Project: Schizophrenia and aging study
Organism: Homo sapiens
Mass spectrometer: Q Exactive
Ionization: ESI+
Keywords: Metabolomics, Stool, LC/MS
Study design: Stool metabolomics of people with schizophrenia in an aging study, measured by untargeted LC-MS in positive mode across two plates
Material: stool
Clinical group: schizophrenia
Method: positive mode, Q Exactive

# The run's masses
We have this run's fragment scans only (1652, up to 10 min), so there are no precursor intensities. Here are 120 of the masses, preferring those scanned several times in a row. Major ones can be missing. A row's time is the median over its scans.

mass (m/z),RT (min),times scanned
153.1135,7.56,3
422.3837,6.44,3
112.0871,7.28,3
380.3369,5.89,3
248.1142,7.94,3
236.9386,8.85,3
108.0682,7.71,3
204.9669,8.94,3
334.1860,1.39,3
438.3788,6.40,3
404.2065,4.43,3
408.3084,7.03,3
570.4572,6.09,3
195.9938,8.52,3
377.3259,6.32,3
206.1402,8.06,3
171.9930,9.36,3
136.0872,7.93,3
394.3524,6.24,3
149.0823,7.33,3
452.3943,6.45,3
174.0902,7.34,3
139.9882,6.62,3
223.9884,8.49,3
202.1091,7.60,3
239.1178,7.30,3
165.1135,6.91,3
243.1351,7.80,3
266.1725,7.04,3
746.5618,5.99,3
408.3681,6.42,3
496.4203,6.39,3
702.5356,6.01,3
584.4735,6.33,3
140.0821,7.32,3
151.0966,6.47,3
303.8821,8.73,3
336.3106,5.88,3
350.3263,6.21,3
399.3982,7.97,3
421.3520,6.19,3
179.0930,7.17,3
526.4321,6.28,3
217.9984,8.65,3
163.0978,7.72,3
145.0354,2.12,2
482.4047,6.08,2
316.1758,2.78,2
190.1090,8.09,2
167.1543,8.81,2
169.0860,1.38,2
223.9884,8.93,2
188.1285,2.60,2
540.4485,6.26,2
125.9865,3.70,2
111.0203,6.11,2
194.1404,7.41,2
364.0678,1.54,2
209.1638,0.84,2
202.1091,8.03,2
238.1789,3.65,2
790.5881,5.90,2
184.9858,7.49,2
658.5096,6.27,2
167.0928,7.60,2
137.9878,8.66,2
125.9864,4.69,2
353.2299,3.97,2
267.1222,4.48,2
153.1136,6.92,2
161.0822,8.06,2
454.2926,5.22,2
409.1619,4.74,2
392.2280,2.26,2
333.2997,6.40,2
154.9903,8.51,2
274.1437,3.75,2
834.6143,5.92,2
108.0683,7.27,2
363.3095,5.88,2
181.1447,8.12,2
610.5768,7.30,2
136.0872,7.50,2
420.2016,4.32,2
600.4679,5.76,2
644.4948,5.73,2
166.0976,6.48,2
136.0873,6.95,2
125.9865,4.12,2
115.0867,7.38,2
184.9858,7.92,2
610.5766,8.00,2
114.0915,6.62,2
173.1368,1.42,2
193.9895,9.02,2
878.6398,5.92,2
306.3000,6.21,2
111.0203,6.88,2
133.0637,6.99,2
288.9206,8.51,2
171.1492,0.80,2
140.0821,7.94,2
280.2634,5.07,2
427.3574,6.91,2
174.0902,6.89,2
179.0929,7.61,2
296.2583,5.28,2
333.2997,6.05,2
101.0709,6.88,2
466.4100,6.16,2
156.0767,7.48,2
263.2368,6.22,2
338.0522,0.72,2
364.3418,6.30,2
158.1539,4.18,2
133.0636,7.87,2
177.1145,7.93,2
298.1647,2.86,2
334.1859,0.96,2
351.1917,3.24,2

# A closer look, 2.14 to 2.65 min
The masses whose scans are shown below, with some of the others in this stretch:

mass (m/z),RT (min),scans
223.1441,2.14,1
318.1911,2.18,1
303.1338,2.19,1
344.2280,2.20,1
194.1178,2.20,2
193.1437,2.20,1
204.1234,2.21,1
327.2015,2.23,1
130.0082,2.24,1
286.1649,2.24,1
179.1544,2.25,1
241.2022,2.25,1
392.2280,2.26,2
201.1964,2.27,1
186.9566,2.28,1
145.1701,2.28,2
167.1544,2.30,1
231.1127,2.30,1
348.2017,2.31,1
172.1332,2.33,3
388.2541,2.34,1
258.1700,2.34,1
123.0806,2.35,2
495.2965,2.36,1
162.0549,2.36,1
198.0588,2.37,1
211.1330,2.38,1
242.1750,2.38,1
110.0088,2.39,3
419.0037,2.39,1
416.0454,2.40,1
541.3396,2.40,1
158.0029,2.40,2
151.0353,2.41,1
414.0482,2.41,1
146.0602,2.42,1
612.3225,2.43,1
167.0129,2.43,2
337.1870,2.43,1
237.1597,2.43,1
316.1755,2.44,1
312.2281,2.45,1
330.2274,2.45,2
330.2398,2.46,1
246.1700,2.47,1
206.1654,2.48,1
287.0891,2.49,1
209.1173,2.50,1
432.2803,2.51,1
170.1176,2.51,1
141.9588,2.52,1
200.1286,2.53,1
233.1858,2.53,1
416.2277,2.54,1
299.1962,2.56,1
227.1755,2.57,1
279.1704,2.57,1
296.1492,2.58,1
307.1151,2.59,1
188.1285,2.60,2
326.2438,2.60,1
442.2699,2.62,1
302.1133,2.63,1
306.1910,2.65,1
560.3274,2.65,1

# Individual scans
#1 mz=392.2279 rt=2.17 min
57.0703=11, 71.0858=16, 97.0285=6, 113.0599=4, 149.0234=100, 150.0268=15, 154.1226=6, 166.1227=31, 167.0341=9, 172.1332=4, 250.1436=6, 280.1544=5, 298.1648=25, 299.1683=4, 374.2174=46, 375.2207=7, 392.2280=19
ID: Ion formula probably C18H34NO8+. This spectrum alone may not be enough to confirm it. Estimated probability 0.70.
Fragment ions:
- 392.2280 C18H34NO8+ precursor
- 374.2174 C18H32NO7+ (loss of H2O)
- 298.1648 C15H24NO5+
- 280.1544 C15H22NO4+
- 167.0341 C8H7O4+
- 166.1227 C10H16NO+
- 154.1226 C9H16NO+
- 149.0234 C8H5O3+
- 97.0285 C5H5O2+
- 71.0858 C5H11+
- 57.0703 C4H9+

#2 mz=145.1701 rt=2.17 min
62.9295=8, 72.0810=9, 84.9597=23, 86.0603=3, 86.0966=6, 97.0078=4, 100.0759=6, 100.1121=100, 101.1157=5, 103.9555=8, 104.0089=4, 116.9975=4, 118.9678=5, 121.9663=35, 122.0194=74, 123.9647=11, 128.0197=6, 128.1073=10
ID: Ion C8H21N2+, likely [M+H]+ of C8H20N2; structure open. Much of the strong signal is not assigned to this ion.

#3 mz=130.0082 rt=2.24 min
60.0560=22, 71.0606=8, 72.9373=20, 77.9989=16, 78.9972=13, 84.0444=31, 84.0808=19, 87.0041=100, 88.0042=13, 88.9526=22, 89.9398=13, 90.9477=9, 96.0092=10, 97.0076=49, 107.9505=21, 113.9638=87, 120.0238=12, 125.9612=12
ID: Formula: undetermined. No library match.

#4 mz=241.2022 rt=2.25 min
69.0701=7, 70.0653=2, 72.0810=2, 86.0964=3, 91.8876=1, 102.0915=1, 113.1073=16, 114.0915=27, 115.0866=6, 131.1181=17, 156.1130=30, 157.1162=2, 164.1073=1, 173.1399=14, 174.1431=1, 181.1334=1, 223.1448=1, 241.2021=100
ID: Ion C12H25N4O+, likely [M+H]+ of C12H24N4O; structure open. Estimated probability 0.97.
Ranked candidates for C12H24N4O [M+H]+:
- CC(=O)NCCCCNC(N)=NCC=C(C)C, p=29%
- CC(=O)NCCCCN(CC=C(C)C)C(=N)N, p=24%
- none of these, p=47%
Fragment ions:
- 241.2021 C12H25N4O+ precursor
- 181.1334 C10H17N2O+ (loss of C2H8N2)
- 173.1399 C7H17N4O+ (loss of C5H8)
- 156.1130 C7H14N3O+ (loss of C5H11N)
- 131.1181 C6H15N2O+
- 115.0866 C5H11N2O+
- 114.0915 C6H12NO+
- 113.1073 C6H13N2+
- 86.0964 C5H12N+
- 72.0810 C4H10N+
- 70.0653 C4H8N+
- 69.0701 C5H9+

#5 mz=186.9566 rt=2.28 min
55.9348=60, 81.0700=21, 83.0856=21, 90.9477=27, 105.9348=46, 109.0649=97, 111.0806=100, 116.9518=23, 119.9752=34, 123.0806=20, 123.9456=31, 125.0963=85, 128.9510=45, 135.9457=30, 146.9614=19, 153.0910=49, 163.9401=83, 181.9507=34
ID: Likely inorganic or metal-containing ion. This scan alone may not settle the call. Estimated probability 0.78.

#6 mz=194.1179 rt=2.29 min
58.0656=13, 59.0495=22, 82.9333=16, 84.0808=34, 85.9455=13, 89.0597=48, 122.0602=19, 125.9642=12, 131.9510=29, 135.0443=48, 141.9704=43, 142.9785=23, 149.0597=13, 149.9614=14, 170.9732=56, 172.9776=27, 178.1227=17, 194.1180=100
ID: Ion formula probably C11H16NO2+. This scan alone may not settle the call.

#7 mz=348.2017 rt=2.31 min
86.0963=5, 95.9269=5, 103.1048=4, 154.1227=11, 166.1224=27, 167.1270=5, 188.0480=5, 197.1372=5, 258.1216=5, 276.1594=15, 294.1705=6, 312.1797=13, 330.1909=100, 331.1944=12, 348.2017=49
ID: Ion formula probably C16H30NO7+. Estimated probability 0.76.
Fragment ions:
- 348.2017 C16H30NO7+ precursor
- 330.1909 C16H28NO6+ (loss of H2O)
- 294.1705 C16H24NO4+ (loss of 3 H2O)
- 276.1594 C16H22NO3+
- 166.1224 C10H16NO+
- 154.1227 C9H16NO+
- 86.0963 C5H12N+

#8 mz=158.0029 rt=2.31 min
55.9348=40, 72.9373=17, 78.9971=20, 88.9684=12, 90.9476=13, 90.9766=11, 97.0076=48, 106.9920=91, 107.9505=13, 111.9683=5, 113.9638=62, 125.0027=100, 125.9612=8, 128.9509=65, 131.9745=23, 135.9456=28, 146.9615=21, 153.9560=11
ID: Reads as iron adduct ion (FeC5H10O2+). This scan alone may not settle the call. Estimated probability 0.95.

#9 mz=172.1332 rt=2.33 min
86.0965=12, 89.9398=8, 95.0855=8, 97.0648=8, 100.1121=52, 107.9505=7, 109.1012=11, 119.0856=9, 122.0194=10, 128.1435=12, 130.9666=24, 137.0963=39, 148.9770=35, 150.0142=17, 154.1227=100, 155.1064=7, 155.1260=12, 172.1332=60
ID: Likely gabapentin, NCC1(CC(=O)O)CCCCC1 (C9H17NO2, [M+H]+). Estimated probability 0.82.
Ranked candidates for C9H17NO2 [M+H]+:
- gabapentin, NCC1(CC(=O)O)CCCCC1, p=82%
- none of these, p=18%
Fragment ions:
- 172.1332 C9H18NO2+ precursor
- 155.1064 C9H15O2+ (loss of NH3)
- 154.1227 C9H16NO+ (loss of H2O)
- 137.0963 C9H13O+ (loss of H2O + NH3)
- 128.1435 C8H18N+ (loss of CO2)
- 119.0856 C9H11+ (loss of 2 H2O + NH3)
- 109.1012 C8H13+ (loss of CH5NO2)
- 100.1121 C6H14N+ (loss of C3H4O2)
- 97.0648 C6H9O+ (loss of C3H9NO)
- 95.0855 C7H11+ (loss of C2H7NO2)
- 86.0965 C5H12N+ (loss of C4H6O2)

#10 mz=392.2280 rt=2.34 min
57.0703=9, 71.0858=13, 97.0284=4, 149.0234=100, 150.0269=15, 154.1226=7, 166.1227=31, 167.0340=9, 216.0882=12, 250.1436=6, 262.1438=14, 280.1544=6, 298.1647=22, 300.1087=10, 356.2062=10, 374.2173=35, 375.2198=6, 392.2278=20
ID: Ion formula probably C18H34NO8+. This spectrum alone may not be enough to confirm it. Estimated probability 0.68.
Fragment ions:
- 392.2278 C18H34NO8+ precursor
- 374.2173 C18H32NO7+ (loss of H2O)
- 356.2062 C18H30NO6+ (loss of 2 H2O)
- 298.1647 C15H24NO5+
- 280.1544 C15H22NO4+
- 262.1438 C15H20NO3+
- 167.0340 C8H7O4+
- 166.1227 C10H16NO+
- 154.1226 C9H16NO+
- 149.0234 C8H5O3+
- 97.0284 C5H5O2+
- 71.0858 C5H11+
- 57.0703 C4H9+

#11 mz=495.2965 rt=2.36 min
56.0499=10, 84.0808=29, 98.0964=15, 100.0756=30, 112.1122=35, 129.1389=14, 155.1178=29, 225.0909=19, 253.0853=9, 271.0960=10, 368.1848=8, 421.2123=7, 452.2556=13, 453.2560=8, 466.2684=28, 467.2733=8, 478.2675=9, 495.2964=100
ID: Ion C28H39N4O4+, likely [M+H]+ of C28H38N4O4; structure open. Estimated probability 0.93.
Ranked candidates for C28H38N4O4 [M+H]+:
- O=C1CC2NCCCNCCCCN(CCCN1)C(=O)CCc1ccc(O)c(c1)Oc1ccc2cc1 (in silico), p=17%
- O=C1CC2NCCCNCCCCN(CCCN1)C(=O)C(Cc1ccc(O)cc1)c1cc2ccc1O (in silico), p=3%
- none of these, p=80%
Fragment ions:
- 495.2964 C28H39N4O4+ precursor
- 452.2556 C26H34N3O4+ (loss of C2H5N)
- 421.2123 C25H29N2O4+ (loss of C3H10N2)
- 271.0960 C16H15O4+
- 253.0853 C16H13O3+
- 225.0909 C15H13O2+
- 155.1178 C8H15N2O+
- 129.1389 C7H17N2+
- 112.1122 C7H14N+
- 100.0756 C5H10NO+
- 98.0964 C6H12N+
- 84.0808 C5H10N+
- 56.0499 C3H6N+

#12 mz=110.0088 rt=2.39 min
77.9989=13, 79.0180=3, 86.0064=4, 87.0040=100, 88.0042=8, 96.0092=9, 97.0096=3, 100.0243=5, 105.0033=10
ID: Reads as magnesium adduct ion (MgC3H4NO2+). Estimated probability 0.94.

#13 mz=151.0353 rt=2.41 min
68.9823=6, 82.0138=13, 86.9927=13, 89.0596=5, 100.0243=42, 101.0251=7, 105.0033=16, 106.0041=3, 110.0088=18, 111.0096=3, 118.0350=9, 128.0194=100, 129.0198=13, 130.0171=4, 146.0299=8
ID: Reads as magnesium adduct ion (MgC5H7N2O2+). Estimated probability 0.79.

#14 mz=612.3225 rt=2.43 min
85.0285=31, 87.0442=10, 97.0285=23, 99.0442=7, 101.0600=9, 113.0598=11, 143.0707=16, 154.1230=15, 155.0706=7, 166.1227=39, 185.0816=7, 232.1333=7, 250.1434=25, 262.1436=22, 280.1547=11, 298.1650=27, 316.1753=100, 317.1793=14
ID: Ion C27H50NO14+, likely [M+H]+ of C27H49NO14; structure open. Estimated probability 0.78.
Fragment ions:
- 316.1753 C15H26NO6+
- 298.1650 C15H24NO5+
- 280.1547 C15H22NO4+
- 262.1436 C15H20NO3+
- 250.1434 C14H20NO3+
- 232.1333 C14H18NO2+
- 185.0816 C9H13O4+
- 166.1227 C10H16NO+
- 155.0706 C8H11O3+
- 154.1230 C9H16NO+
- 143.0707 C7H11O3+
- 113.0598 C6H9O2+
- 101.0600 C5H9O2+
- 99.0442 C5H7O2+
- 97.0285 C5H5O2+
- 87.0442 C4H7O2+
- 85.0285 C4H5O2+

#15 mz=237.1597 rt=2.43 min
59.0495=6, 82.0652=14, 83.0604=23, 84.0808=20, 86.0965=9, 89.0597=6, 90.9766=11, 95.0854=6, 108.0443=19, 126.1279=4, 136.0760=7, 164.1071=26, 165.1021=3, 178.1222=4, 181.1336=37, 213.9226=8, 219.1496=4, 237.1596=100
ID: Ion formula C13H21N2O2+; adduct and structure open. Estimated probability 0.91.
Fragment ions:
- 237.1596 C13H21N2O2+ precursor
- 219.1496 C13H19N2O+ (loss of H2O)
- 181.1336 C10H17N2O+ (loss of C3H4O)
- 178.1222 C11H16NO+ (loss of C2H5NO)
- 165.1021 C9H13N2O+ (loss of C4H8O)
- 164.1071 C10H14NO+ (loss of C3H7NO)
- 136.0760 C8H10NO+
- 126.1279 C8H16N+
- 108.0443 C6H6NO+
- 95.0854 C7H11+
- 86.0965 C5H12N+
- 84.0808 C5H10N+
- 83.0604 C4H7N2+
- 82.0652 C5H8N+
- 59.0495 C3H7O+

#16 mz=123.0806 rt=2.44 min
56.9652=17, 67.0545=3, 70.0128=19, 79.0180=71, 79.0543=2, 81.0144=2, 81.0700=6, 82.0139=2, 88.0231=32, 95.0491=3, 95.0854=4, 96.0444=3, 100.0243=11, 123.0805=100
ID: Ion C8H11O+, likely [M+H]+ of C8H10O; structure open.

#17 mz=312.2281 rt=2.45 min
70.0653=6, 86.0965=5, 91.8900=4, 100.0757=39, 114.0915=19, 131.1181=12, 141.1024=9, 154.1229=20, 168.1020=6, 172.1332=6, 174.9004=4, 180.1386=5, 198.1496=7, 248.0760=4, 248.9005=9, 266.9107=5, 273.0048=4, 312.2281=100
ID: Ion formula probably C16H30N3O3+. Estimated probability 0.73.
Fragment ions:
- 312.2281 C16H30N3O3+ precursor
- 198.1496 C11H20NO2+
- 180.1386 C11H18NO+
- 172.1332 C9H18NO2+
- 168.1020 C9H14NO2+
- 154.1229 C9H16NO+
- 141.1024 C7H13N2O+
- 131.1181 C6H15N2O+
- 114.0915 C6H12NO+
- 100.0757 C5H10NO+
- 86.0965 C5H12N+
- 70.0653 C4H8N+

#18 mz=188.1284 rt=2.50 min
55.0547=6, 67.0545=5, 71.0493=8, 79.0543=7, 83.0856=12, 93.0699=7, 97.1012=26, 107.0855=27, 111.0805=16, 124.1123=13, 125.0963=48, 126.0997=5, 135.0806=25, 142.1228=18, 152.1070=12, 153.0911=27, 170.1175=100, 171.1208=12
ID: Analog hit: Azelaic acid | O=C(O)CCCCCCCC(=O)O | [M+H]+ | delta -0.9840 | +HN -O. 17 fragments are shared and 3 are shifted. So [M+H]+ of C9H17NO3. The link is tentative.
Fragment ions:
- 170.1175 C9H16NO2+ (loss of H2O)
- 153.0911 C9H13O2+ (loss of H2O + NH3)
- 152.1070 C9H14NO+ (loss of 2 H2O)
- 142.1228 C8H16NO+ (loss of CH2O2)
- 135.0806 C9H11O+ (loss of 2 H2O + NH3)
- 125.0963 C8H13O+ (loss of CH5NO2)
- 124.1123 C8H14N+ (loss of CH2O2 + H2O)
- 107.0855 C8H11+
- 97.1012 C7H13+ (loss of C2H5NO3)
- 93.0699 C7H9+
- 83.0856 C6H11+
- 79.0543 C6H7+
- 67.0545 C5H7+
- 55.0547 C4H7+

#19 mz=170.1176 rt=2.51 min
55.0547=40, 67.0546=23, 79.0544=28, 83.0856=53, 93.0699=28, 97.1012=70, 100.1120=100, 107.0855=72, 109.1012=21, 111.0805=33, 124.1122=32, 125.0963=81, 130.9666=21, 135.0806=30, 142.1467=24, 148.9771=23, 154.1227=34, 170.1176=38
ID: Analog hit: Azelaic acid | O=C(O)CCCCCCCC(=O)O | [M+H-H2O]+ | delta -0.9840 | +HN -O. 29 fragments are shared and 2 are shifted. That gives C9H16NO2+. Treat the relationship as a lead only.
Fragment ions:
- 170.1176 C9H16NO2+ precursor
- 135.0806 C9H11O+ (loss of H2O + NH3)
- 125.0963 C8H13O+ (loss of CH3NO)
- 124.1122 C8H14N+ (loss of CH2O2)
- 111.0805 C7H11O+ (loss of C2H5NO)
- 107.0855 C8H11+ (loss of CH5NO2)
- 100.1120 C6H14N+ (loss of C3H2O2)
- 97.1012 C7H13+ (loss of C2H3NO2)
- 93.0699 C7H9+ (loss of C2H7NO2)
- 83.0856 C6H11+ (loss of C3H5NO2)
- 79.0544 C6H7+ (loss of C3H9NO2)
- 67.0546 C5H7+
- 55.0547 C4H7+

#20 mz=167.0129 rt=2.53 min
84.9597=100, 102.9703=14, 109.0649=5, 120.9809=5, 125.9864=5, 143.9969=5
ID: Likely inorganic or metal-containing ion. Estimated probability 0.80.

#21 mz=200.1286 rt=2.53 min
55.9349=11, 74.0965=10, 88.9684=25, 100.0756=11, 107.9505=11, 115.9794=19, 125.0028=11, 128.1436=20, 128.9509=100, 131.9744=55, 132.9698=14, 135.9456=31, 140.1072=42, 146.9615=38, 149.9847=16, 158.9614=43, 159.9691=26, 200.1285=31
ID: Ion formula probably C10H18NO3+. Possibly formed in the source. Much of the strong signal is not assigned to this ion.

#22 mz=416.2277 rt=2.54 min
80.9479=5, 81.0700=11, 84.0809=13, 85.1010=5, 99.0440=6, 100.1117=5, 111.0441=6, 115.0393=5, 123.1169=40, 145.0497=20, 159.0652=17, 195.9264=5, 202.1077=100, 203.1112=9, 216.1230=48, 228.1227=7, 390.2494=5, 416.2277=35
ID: Ion C20H34NO8+, likely [M+H]+ of C20H33NO8; structure open. Estimated probability 0.92.
Fragment ions:
- 416.2277 C20H34NO8+ precursor
- 228.1227 C11H18NO4+
- 216.1230 C10H18NO4+
- 202.1077 C9H16NO4+
- 159.0652 C7H11O4+
- 145.0497 C6H9O4+
- 123.1169 C9H15+
- 115.0393 C5H7O3+
- 111.0441 C6H7O2+
- 100.1117 C6H14N+
- 99.0440 C5H7O2+
- 85.1010 C6H13+
- 84.0809 C5H10N+
- 81.0700 C6H9+

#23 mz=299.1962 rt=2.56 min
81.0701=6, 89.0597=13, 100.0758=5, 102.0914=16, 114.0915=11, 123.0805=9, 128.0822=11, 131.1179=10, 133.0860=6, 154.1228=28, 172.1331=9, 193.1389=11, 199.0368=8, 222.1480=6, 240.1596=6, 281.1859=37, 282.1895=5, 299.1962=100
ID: Ion formula probably C15H27N2O4+. Estimated probability 0.57.
Fragment ions:
- 299.1962 C15H27N2O4+ precursor
- 281.1859 C15H25N2O3+ (loss of H2O)
- 240.1596 C13H22NO3+ (loss of C2H5NO)
- 222.1480 C13H20NO2+ (loss of C2H7NO2)
- 172.1331 C9H18NO2+
- 154.1228 C9H16NO+
- 131.1179 C6H15N2O+
- 123.0805 C8H11O+
- 114.0915 C6H12NO+
- 102.0914 C5H12NO+
- 100.0758 C5H10NO+
- 81.0701 C6H9+

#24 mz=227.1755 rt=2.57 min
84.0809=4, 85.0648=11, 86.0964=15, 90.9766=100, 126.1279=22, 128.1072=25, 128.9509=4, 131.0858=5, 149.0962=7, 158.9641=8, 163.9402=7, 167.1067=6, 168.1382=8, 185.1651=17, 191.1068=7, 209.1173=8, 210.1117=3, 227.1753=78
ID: Ion formula C12H23N2O2+; adduct and structure open. Another ion of the same compound would help confirm this.

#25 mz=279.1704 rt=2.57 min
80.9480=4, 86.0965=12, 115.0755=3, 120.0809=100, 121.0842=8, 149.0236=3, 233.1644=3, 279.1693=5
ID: Putatively H-Phe-Leu-OH (C15H22N2O3, [M+H]+): CC(C)CC(NC(=O)C(N)Cc1ccccc1)C(=O)O Alternative with the same formula: Phenylalanylisoleucine (CCC(C)C(NC(=O)C(N)Cc1ccccc1)C(=O)O).
Fragment ions:
- 279.1693 C15H23N2O3+ precursor
- 233.1644 C14H21N2O+ (loss of CH2O2)
- 120.0809 C8H10N+
- 86.0965 C5H12N+

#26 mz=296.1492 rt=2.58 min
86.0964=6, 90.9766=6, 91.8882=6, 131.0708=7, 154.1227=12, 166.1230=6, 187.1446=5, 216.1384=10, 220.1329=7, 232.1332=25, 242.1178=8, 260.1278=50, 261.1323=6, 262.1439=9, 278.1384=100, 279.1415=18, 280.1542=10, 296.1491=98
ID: Ion C15H22NO5+, likely [M+H]+ of C15H21NO5; structure open. Estimated probability 0.88.
Fragment ions:
- 296.1491 C15H22NO5+ precursor
- 278.1384 C15H20NO4+ (loss of H2O)
- 260.1278 C15H18NO3+ (loss of 2 H2O)
- 242.1178 C15H16NO2+ (loss of 3 H2O)
- 232.1332 C14H18NO2+ (loss of CH2O2 + H2O)
- 220.1329 C13H18NO2+ (loss of C2H4O3)
- 216.1384 C14H18NO+ (loss of CH4O4)
- 166.1230 C10H16NO+
- 154.1227 C9H16NO+
- 131.0708 C6H11O3+
- 86.0964 C5H12N+

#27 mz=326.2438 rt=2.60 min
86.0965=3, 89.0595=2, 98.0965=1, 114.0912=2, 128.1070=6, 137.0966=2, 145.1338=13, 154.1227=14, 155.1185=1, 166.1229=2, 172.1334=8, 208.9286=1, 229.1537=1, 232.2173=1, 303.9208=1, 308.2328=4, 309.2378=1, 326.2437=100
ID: Ion formula C17H32N3O3+; adduct and structure open. Estimated probability 0.92.
Fragment ions:
- 326.2437 C17H32N3O3+ precursor
- 308.2328 C17H30N3O2+ (loss of H2O)
- 172.1334 C9H18NO2+
- 166.1229 C10H16NO+
- 155.1185 C8H15N2O+
- 154.1227 C9H16NO+
- 145.1338 C7H17N2O+
- 137.0966 C9H13O+
- 128.1070 C7H14NO+
- 114.0912 C6H12NO+
- 98.0965 C6H12N+
- 86.0965 C5H12N+

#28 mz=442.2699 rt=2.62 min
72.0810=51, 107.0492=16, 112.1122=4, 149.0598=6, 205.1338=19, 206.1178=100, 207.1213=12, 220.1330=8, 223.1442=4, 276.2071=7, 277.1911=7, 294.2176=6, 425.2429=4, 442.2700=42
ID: Ion C25H36N3O4+, likely [M+H]+ of C25H35N3O4; structure open. Estimated probability 0.96. Class: Phenols.
Ranked candidates for C25H35N3O4 [M+H]+:
- NCCCCN(CCCNC(=O)CCc1ccc(O)cc1)C(=O)CCc1ccc(O)cc1 (in silico), p=17%
- O=C(CCc1ccc(O)cc1)NCCCCNCCCNC(=O)CCc1ccc(O)cc1 (in silico), p=3%
- none of these, p=80%
Fragment ions:
- 442.2700 C25H36N3O4+ precursor
- 425.2429 C25H33N2O4+ (loss of NH3)
- 294.2176 C16H28N3O2+
- 277.1911 C16H25N2O2+
- 276.2071 C16H26N3O+
- 220.1330 C13H18NO2+
- 206.1178 C12H16NO2+
- 205.1338 C12H17N2O+
- 149.0598 C9H9O2+
- 107.0492 C7H7O+
- 72.0810 C4H10N+

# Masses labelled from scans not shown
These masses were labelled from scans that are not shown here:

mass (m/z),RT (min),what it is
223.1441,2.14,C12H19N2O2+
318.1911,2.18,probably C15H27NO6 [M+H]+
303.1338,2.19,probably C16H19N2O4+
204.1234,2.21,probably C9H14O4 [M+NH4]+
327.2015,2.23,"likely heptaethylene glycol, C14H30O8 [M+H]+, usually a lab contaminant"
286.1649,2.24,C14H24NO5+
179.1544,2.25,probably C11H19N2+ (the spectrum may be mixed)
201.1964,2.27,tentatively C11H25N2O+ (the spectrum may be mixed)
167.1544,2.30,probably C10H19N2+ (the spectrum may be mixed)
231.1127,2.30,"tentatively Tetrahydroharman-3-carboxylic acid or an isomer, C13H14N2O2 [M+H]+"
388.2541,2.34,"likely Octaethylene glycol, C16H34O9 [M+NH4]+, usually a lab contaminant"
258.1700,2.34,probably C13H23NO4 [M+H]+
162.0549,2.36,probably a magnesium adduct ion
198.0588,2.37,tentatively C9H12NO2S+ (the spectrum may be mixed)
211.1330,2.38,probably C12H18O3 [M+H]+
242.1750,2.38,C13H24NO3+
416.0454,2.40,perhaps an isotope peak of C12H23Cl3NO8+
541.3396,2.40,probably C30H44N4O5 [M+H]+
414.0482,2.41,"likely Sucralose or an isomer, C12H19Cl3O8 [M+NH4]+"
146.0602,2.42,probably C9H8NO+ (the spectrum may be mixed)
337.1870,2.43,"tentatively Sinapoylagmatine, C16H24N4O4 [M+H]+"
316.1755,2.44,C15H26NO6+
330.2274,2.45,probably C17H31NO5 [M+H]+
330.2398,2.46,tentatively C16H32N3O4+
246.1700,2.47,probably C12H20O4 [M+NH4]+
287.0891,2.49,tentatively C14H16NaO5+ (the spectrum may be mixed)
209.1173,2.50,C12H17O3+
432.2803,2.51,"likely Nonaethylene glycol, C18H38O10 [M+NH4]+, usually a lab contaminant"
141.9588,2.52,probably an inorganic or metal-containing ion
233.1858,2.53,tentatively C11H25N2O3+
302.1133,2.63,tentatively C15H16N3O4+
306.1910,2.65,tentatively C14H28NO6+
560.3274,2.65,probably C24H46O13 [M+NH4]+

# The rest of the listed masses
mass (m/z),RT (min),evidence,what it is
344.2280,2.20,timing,"probably [M+NH4]+ of the molecule that gives 327.2015 (likely heptaethylene glycol), usually a lab contaminant"
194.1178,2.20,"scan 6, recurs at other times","tentatively C11H16NO2+ (perhaps background, or a peak's tail)"
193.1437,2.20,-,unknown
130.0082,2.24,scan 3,unknown
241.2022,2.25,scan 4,probably C12H24N4O [M+H]+
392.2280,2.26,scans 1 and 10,tentatively C18H34NO8+
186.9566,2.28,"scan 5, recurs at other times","probably an inorganic or metal-containing ion (perhaps background, or a peak's tail)"
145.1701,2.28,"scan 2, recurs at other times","probably C8H20N2 [M+H]+ (the spectrum may be mixed) (perhaps background, or a peak's tail)"
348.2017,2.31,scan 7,tentatively C16H30NO7+
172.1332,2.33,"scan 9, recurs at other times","likely gabapentin, C9H17NO2 [M+H]+ (perhaps background, or a peak's tail)"
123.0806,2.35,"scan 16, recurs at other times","probably C8H10O [M+H]+ (perhaps background, or a peak's tail)"
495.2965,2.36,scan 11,probably C28H38N4O4 [M+H]+
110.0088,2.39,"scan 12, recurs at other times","probably a magnesium adduct ion (perhaps background, or a peak's tail)"
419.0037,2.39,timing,probably [M+Na]+ of the molecule that gives 414.0482 (likely Sucralose or an isomer)
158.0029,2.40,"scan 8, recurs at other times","probably an iron adduct ion (perhaps background, or a peak's tail)"
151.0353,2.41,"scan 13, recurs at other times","probably a magnesium adduct ion (perhaps background, or a peak's tail)"
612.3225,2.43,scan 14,probably C27H49NO14 [M+H]+
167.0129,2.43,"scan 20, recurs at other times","probably an inorganic or metal-containing ion (perhaps background, or a peak's tail)"
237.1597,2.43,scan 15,C13H21N2O2+
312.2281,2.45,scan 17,tentatively C16H30N3O3+
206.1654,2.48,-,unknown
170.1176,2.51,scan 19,C9H16NO2+
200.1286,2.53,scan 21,tentatively C10H18NO3+ (the spectrum may be mixed)
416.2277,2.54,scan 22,probably C20H33NO8 [M+H]+
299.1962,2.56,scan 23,tentatively C15H27N2O4+
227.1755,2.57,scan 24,probably C12H23N2O2+
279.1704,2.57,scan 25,"putatively H-Phe-Leu-OH or an isomer, C15H22N2O3 [M+H]+"
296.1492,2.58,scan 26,probably C15H21NO5 [M+H]+
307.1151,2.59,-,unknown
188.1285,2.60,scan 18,probably C9H17NO3 [M+H]+
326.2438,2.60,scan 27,C17H32N3O3+
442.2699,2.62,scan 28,probably C25H35N3O4 [M+H]+

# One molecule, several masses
- At 2.23 min, 2 masses probably come from one molecule, likely heptaethylene glycol (C14H30O8), usually a lab contaminant: 327.2015 [M+H]+ and 344.2280 [M+NH4]+.
- At 2.41 min, 2 masses probably come from one molecule, likely Sucralose or an isomer (C12H19Cl3O8): 414.0482 [M+NH4]+ and 419.0037 [M+Na]+.